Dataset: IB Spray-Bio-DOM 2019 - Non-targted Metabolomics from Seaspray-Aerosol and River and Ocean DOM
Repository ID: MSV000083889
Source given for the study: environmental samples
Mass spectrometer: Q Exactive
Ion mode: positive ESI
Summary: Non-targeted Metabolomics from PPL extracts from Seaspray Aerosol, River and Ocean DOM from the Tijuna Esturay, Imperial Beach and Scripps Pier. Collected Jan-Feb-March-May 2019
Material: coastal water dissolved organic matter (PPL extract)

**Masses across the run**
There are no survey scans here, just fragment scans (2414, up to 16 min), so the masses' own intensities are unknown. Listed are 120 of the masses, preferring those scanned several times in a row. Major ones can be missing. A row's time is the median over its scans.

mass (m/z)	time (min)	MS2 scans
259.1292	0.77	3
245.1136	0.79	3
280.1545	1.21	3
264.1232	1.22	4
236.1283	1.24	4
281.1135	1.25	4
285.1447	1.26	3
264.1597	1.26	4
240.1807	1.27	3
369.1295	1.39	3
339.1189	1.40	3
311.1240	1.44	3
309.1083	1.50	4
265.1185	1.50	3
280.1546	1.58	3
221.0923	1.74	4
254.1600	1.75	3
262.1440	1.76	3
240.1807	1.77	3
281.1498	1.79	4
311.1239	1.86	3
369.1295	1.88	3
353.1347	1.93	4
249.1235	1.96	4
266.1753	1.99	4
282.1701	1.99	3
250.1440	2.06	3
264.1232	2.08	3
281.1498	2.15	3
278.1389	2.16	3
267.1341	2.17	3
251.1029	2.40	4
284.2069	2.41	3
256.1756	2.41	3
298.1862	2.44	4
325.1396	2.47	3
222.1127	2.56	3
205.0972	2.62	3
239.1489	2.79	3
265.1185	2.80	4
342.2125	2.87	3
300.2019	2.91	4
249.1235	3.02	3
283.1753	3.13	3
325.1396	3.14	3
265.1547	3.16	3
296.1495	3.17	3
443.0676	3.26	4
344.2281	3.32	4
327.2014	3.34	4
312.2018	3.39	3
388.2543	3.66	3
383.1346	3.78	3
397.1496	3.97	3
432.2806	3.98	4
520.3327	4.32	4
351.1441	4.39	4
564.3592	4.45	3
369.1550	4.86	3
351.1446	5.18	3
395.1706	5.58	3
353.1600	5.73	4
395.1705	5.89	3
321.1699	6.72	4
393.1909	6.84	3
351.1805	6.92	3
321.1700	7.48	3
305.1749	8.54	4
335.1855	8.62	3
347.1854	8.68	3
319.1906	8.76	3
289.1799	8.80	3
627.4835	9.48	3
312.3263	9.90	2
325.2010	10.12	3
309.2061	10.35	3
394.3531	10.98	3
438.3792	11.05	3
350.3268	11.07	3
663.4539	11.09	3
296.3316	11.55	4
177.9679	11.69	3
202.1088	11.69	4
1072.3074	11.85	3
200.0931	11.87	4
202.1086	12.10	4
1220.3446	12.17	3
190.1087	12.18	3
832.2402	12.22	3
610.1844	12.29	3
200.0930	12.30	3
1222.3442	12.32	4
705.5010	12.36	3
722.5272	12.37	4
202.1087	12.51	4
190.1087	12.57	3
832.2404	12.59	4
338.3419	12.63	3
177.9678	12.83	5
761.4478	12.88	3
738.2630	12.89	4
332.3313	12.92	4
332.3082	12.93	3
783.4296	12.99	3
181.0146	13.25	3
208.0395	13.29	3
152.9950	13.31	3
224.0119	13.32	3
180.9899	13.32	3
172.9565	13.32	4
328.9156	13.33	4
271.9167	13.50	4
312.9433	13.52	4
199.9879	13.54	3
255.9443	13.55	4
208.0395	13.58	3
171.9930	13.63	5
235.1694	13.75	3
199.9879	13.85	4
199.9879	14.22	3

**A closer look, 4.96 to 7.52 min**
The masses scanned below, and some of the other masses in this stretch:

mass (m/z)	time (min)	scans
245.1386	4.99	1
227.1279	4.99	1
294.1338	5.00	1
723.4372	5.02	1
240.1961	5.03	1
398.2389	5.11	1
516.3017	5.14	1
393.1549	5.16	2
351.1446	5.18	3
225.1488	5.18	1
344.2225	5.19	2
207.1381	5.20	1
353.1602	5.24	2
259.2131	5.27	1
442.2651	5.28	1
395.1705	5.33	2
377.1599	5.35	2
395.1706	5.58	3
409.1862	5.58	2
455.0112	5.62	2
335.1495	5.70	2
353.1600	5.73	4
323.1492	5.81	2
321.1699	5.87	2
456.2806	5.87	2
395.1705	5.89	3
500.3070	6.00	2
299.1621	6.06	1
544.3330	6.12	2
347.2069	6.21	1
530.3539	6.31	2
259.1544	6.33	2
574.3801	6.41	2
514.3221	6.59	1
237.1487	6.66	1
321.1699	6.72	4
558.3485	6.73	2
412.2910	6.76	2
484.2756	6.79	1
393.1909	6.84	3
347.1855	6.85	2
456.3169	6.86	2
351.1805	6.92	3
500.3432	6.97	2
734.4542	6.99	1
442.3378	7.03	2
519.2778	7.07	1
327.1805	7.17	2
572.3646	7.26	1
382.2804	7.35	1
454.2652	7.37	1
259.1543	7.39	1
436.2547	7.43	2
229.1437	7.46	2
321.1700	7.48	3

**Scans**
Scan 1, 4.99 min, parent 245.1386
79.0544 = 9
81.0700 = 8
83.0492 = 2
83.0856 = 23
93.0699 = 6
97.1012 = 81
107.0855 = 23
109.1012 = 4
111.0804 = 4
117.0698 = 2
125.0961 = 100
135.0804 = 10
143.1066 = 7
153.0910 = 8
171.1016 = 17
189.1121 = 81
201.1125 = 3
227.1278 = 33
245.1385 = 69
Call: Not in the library, but it fragments like Diethyl 2-methyl-3-oxosuccinate (CCOC(=O)C(=O)C(C)C(=O)OCC) offset by +42.0470 = +C3H6. That gives C12H20O5 ([M+H]+). The link is tentative.

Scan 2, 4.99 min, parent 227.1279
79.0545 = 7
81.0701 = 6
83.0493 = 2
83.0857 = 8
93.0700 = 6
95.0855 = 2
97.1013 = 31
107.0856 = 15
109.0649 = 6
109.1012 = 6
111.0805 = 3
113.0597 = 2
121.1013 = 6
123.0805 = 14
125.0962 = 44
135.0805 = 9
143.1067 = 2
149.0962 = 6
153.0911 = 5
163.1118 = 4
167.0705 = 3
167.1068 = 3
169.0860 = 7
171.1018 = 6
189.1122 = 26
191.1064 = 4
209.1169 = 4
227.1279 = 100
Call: Elutes with scan 1, and the two masses fit one molecule, C12H20O5, as [M+H]+ there and [M+H-H2O]+ here. So this ion is probably C12H19O4+.

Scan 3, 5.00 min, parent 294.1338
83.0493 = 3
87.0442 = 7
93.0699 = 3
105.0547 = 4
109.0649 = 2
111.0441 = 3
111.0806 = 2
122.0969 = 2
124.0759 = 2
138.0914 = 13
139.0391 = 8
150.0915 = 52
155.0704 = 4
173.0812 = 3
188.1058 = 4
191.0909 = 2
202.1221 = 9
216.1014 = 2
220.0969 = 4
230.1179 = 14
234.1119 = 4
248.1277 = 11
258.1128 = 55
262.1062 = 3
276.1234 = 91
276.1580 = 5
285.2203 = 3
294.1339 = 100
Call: Likely formula C15H19NO5 ([M+H]+, ion C15H20NO5+). (p = 0.82)

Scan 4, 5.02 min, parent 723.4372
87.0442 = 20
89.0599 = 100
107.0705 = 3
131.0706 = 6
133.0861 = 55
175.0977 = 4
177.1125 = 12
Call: C32H66O17, seen as [M+H]+; assigned to HO-PEG16-OH, OCCOCCOCCOCCOCCOCCOCCOCCOCCOCCOCCOCCOCCOCCOCCOCCO. (p = 0.95).
Candidates for C32H66O17 [M+H]+, with the chance of each: HO-PEG16-OH, OCCOCCOCCOCCOCCOCCOCCOCCOCCOCCOCCOCCOCCOCCOCCOCCO, p=0.95; not listed, p=0.05

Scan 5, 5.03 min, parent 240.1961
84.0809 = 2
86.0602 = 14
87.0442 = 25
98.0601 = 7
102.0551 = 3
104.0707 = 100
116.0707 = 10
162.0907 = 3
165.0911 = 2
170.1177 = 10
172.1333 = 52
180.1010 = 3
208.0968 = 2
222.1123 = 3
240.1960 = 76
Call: Likely formula C14H25NO2 ([M+H]+, ion C14H26NO2+). (p = 0.93).
Candidates for C14H25NO2 [M+H]+, with the chance of each: CC(C)=CCN(CC=C(C)C)CCCC(=O)O (in silico), p=0.11; not listed, p=0.89

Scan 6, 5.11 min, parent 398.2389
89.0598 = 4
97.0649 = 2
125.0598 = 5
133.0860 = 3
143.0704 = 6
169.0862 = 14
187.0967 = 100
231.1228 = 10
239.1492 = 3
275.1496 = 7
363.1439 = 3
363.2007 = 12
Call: Likely formula C17H32O9 ([M+NH4]+, ion C17H36NO9+). (p = 0.97).
Candidates for C17H32O9 [M+NH4]+, with the chance of each: O=C(O)CCCCCC(=O)OCCOCCOCCOCCOCCO (in silico), p=0.16; not listed, p=0.84

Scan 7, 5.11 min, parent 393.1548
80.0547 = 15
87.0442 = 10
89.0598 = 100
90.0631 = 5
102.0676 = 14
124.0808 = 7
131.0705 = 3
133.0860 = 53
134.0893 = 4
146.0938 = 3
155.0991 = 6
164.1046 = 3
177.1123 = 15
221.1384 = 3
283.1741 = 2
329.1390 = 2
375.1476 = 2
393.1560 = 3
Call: Likely formula C20H24O8 ([M+H]+, ion C20H25O8+). (p = 0.88)

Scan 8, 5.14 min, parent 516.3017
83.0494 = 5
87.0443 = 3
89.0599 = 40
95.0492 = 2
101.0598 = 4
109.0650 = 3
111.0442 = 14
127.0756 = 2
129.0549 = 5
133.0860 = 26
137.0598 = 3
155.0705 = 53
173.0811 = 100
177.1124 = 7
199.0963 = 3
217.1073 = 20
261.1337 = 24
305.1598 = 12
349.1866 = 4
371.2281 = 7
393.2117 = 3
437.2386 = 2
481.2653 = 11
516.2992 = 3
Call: Likely formula C22H42O12 ([M+NH4]+, ion C22H46NO12+). (p = 0.96)

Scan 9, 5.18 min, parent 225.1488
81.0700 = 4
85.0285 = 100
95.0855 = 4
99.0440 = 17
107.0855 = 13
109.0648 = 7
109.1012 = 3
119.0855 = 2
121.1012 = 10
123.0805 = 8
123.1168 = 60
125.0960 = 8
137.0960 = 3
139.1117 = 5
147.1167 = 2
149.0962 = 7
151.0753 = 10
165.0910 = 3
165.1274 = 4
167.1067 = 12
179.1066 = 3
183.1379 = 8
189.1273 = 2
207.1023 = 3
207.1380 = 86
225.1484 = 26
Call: Likely formula C13H20O3 ([M+H]+, ion C13H21O3+). (p = 0.96)

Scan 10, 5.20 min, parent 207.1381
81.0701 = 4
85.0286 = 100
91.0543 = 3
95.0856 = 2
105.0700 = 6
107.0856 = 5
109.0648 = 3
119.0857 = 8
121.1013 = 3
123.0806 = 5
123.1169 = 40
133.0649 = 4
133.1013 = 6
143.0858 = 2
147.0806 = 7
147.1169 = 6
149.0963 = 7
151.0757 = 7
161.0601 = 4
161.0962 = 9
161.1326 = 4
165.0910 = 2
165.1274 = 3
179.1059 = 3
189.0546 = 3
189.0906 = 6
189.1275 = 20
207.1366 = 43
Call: Appears at about the same time as scan 9, and the two masses fit one molecule, C13H20O3, as [M+H]+ there and [M+H-H2O]+ here. That would make the ion C13H19O2+.

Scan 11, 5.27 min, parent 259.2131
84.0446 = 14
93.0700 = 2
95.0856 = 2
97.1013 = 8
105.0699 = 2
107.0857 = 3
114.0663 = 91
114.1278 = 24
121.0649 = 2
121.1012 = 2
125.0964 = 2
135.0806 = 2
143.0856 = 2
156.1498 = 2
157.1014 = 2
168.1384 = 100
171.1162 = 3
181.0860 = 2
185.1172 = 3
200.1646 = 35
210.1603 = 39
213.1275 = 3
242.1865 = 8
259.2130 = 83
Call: Assigned ions: 210.1603 C11H20N3O+, 200.1646 C11H22NO2+, 168.1384 C10H18NO+, 114.0663 C4H8N3O+. Likely formula C12H26N4O2 ([M+H]+, ion C12H27N4O2+). (p = 0.84)

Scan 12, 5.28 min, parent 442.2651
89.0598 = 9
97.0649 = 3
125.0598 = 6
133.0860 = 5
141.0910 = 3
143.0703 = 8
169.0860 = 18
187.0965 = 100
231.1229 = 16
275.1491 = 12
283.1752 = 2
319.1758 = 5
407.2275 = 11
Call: Peaks explained: 187.0965 C9H15O4+, 169.0860 C9H13O3+. Likely formula C19H36O10 ([M+NH4]+, ion C19H40NO10+). (p = 0.97).
Candidates for C19H36O10 [M+NH4]+, with the chance of each: O=C(O)CCCCCC(=O)OCCOCCOCCOCCOCCOCCO (in silico), p=0.16; not listed, p=0.84

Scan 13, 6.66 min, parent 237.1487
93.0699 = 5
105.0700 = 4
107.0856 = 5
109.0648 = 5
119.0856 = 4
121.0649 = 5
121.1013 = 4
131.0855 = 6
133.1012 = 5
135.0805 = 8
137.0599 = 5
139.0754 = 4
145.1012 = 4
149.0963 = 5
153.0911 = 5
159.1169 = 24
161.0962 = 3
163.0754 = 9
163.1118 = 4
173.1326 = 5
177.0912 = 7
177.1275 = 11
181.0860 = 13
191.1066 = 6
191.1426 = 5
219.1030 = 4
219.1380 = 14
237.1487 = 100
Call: Fragments: 219.1380 C14H19O2+, 181.0860 C10H13O3+, 177.1275 C12H17O+, 159.1169 C12H15+. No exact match. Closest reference: Zerumbone epoxide, CC1=CCCC2(C)OC2CC(C)(C)C=CC1=O ([M+H]+ 235.1693), shifted by +1.9793 (+O -CH2). Formula C14H20O3, [M+H]+. The formula is firmer than the structure.

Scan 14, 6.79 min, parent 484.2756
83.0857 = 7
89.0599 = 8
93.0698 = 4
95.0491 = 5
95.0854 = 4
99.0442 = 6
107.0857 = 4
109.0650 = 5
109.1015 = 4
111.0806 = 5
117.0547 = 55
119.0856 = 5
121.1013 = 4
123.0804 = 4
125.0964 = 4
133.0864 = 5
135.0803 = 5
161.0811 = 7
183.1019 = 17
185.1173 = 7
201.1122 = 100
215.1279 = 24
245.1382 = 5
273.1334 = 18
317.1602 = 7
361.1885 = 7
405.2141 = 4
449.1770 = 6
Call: Assigned product ions: 215.1279 C11H19O4+, 201.1122 C10H17O4+, 183.1019 C10H15O3+, 117.0547 C5H9O3+. Likely formula C21H38O11 ([M+NH4]+, ion C21H42NO11+). (p = 0.93)

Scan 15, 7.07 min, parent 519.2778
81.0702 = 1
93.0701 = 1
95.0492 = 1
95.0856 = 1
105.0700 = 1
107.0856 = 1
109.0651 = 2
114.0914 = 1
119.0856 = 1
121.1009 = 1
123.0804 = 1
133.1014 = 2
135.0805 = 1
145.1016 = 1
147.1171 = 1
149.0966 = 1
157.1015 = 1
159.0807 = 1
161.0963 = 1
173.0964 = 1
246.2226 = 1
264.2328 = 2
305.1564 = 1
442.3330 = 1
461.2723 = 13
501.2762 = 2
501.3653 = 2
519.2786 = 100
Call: Likely formula C23H44O11 ([M+Na]+, ion C23H44NaO11+). This ion alone may not settle the call. (p = 0.92)

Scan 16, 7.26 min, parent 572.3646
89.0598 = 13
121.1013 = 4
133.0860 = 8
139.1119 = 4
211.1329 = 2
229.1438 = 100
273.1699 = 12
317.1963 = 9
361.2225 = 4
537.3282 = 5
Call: Assigned ions: 273.1699 C14H25O5+, 229.1438 C12H21O4+, 133.0860 C6H13O3+, 89.0598 C4H9O2+. Tentatively O=C(CCCCCCCCC(=O)OCCOCCOCCOCCO)OCCOCCOCCOCCO (C26H50O12, [M+NH4]+). (p = 0.67).
Candidates for C26H50O12 [M+NH4]+, with the chance of each: O=C(CCCCCCCCC(=O)OCCOCCOCCOCCO)OCCOCCOCCOCCO, p=0.67; not listed, p=0.33

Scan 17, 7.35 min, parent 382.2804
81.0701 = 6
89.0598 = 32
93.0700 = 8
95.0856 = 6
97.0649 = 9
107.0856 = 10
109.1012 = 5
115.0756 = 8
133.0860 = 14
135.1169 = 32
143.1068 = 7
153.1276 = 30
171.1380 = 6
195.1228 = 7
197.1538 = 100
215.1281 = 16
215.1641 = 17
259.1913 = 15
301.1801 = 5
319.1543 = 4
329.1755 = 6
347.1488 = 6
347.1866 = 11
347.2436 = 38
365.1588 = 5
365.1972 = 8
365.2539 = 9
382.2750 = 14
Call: Assigned ions: 347.2436 C18H35O6+, 197.1538 C12H21O2+, 89.0598 C4H9O2+. [M+NH4]+ of C18H36O7; a weak lead is O=C(CCCCCCCCCO)OCCOCCOCCOCCO or something close to it. (p = 0.51).
Candidates for C18H36O7 [M+NH4]+, with the chance of each: O=C(CCCCCCCCCO)OCCOCCOCCOCCO, p=0.37; not listed, p=0.63

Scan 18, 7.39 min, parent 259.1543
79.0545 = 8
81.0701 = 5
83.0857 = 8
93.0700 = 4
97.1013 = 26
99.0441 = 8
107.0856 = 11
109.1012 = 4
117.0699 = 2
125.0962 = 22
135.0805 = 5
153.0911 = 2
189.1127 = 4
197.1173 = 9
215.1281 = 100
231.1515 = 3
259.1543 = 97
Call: [M+H]+ of C13H22O5; a weak lead is 1,4,7-trioxacyclohexadecane-8,16-dione, O=C1CCCCCCCC(=O)OCCOCCO1 or something close to it. (p = 0.51).
Candidates, with the chance of each: 1,4,7-trioxacyclohexadecane-8,16-dione, O=C1CCCCCCCC(=O)OCCOCCO1 as [M+H]+, p=0.34; 9-[2-(2-hydroxyethoxy)ethoxy]-9-oxononanoic acid, O=C(O)CCCCCCCC(=O)OCCOCCO as [M+H-H2O]+, p=0.05; bis(2-hydroxyethyl) nonanedioate, O=C(CCCCCCCC(=O)OCCO)OCCO as [M+H-H2O]+, p=0.04; not listed, p=0.57

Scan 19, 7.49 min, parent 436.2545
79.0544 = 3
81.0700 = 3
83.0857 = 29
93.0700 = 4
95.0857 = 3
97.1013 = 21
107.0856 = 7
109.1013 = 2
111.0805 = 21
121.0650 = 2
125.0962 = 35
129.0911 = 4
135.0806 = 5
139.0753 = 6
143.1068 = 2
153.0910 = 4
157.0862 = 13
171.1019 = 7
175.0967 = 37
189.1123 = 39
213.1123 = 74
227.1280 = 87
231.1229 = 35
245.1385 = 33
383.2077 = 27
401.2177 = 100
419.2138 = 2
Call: Best ion formula, uncertain: C20H38NO9+.

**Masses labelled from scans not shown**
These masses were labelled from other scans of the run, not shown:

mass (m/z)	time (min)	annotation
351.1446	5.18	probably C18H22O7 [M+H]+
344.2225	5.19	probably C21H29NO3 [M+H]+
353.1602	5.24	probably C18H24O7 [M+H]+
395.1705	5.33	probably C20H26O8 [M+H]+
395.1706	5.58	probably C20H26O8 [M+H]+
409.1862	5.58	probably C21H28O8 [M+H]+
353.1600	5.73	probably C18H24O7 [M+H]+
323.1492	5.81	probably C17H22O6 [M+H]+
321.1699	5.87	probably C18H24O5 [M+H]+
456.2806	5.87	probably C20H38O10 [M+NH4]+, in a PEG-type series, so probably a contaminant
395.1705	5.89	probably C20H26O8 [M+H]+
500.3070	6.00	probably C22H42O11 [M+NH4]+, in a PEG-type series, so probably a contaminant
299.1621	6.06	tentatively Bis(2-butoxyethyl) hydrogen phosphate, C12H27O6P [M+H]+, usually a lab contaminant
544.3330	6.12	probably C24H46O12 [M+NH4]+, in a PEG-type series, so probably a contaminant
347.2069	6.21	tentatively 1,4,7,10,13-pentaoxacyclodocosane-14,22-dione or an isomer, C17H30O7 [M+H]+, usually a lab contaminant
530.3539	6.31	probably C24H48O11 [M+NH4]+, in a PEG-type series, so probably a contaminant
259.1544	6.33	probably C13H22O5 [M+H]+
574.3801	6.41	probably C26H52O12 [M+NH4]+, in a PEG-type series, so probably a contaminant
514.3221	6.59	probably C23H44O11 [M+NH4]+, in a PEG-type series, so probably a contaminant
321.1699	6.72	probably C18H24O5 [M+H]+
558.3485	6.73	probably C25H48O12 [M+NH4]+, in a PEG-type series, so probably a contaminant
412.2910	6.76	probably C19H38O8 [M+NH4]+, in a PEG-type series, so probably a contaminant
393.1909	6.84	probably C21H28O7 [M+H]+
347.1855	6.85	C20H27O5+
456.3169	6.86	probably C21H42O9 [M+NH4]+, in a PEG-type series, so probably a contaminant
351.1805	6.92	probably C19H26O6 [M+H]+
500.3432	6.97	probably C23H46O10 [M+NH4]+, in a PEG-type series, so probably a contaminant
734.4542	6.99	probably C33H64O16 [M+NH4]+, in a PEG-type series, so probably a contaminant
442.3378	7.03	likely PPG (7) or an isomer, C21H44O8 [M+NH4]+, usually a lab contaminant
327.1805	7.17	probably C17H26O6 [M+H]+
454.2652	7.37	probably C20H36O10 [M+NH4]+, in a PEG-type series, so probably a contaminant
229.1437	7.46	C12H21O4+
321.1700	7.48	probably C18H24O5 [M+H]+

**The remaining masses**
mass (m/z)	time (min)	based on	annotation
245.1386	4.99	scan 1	probably C12H20O5 [M+H]+
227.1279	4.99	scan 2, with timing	probably [M+H-H2O]+ of the molecule that gives 245.1386 (C12H20O5)
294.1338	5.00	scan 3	probably C15H19NO5 [M+H]+
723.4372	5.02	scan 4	HO-PEG16-OH, C32H66O17 [M+H]+, usually a lab contaminant
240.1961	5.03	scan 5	probably C14H25NO2 [M+H]+
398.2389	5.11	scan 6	probably C17H32O9 [M+NH4]+, in a PEG-type series, so probably a contaminant
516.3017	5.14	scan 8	probably C22H42O12 [M+NH4]+
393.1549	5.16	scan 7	probably C20H24O8 [M+H]+
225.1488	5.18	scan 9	probably C13H20O3 [M+H]+
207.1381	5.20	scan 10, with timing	probably [M+H-H2O]+ of the molecule that gives 225.1488 (C13H20O3)
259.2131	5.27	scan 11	probably C12H26N4O2 [M+H]+
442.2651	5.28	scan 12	probably C19H36O10 [M+NH4]+, in a PEG-type series, so probably a contaminant
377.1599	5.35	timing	probably [M+H-H2O]+ of the molecule that gives 395.1705 (C20H26O8)
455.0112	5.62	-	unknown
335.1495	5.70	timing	probably [M+H-H2O]+ of the molecule that gives 353.1600 (C18H24O7)
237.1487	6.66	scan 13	probably C14H20O3 [M+H]+
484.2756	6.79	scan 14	probably C21H38O11 [M+NH4]+
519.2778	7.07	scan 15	probably C23H44O11 [M+Na]+
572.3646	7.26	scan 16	tentatively O=C(CCCCCCCCC(=O)OCCOCCOCCOCCO)OCCOCCOCCOCCO, C26H50O12 [M+NH4]+, usually a lab contaminant
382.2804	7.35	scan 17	tentatively O=C(CCCCCCCCCO)OCCOCCOCCOCCO or an isomer, C18H36O7 [M+NH4]+, usually a lab contaminant
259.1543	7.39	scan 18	tentatively 1,4,7-trioxacyclohexadecane-8,16-dione or an isomer, C13H22O5 [M+H]+, usually a lab contaminant
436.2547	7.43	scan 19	tentatively C20H38NO9+

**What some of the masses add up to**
- At 4.99 min, 2 masses probably come from one molecule, C12H20O5: 245.1386 [M+H]+ and 227.1279 [M+H-H2O]+.
- At 5.18 min, 2 masses probably come from one molecule, C13H20O3: 225.1488 [M+H]+ and 207.1381 [M+H-H2O]+.
- At 5.33 min, 2 masses probably come from one molecule, C20H26O8: 395.1705 [M+H]+ and 377.1599 [M+H-H2O]+.
- At 5.73 min, 2 masses probably come from one molecule, C18H24O7: 353.1600 [M+H]+ and 335.1495 [M+H-H2O]+.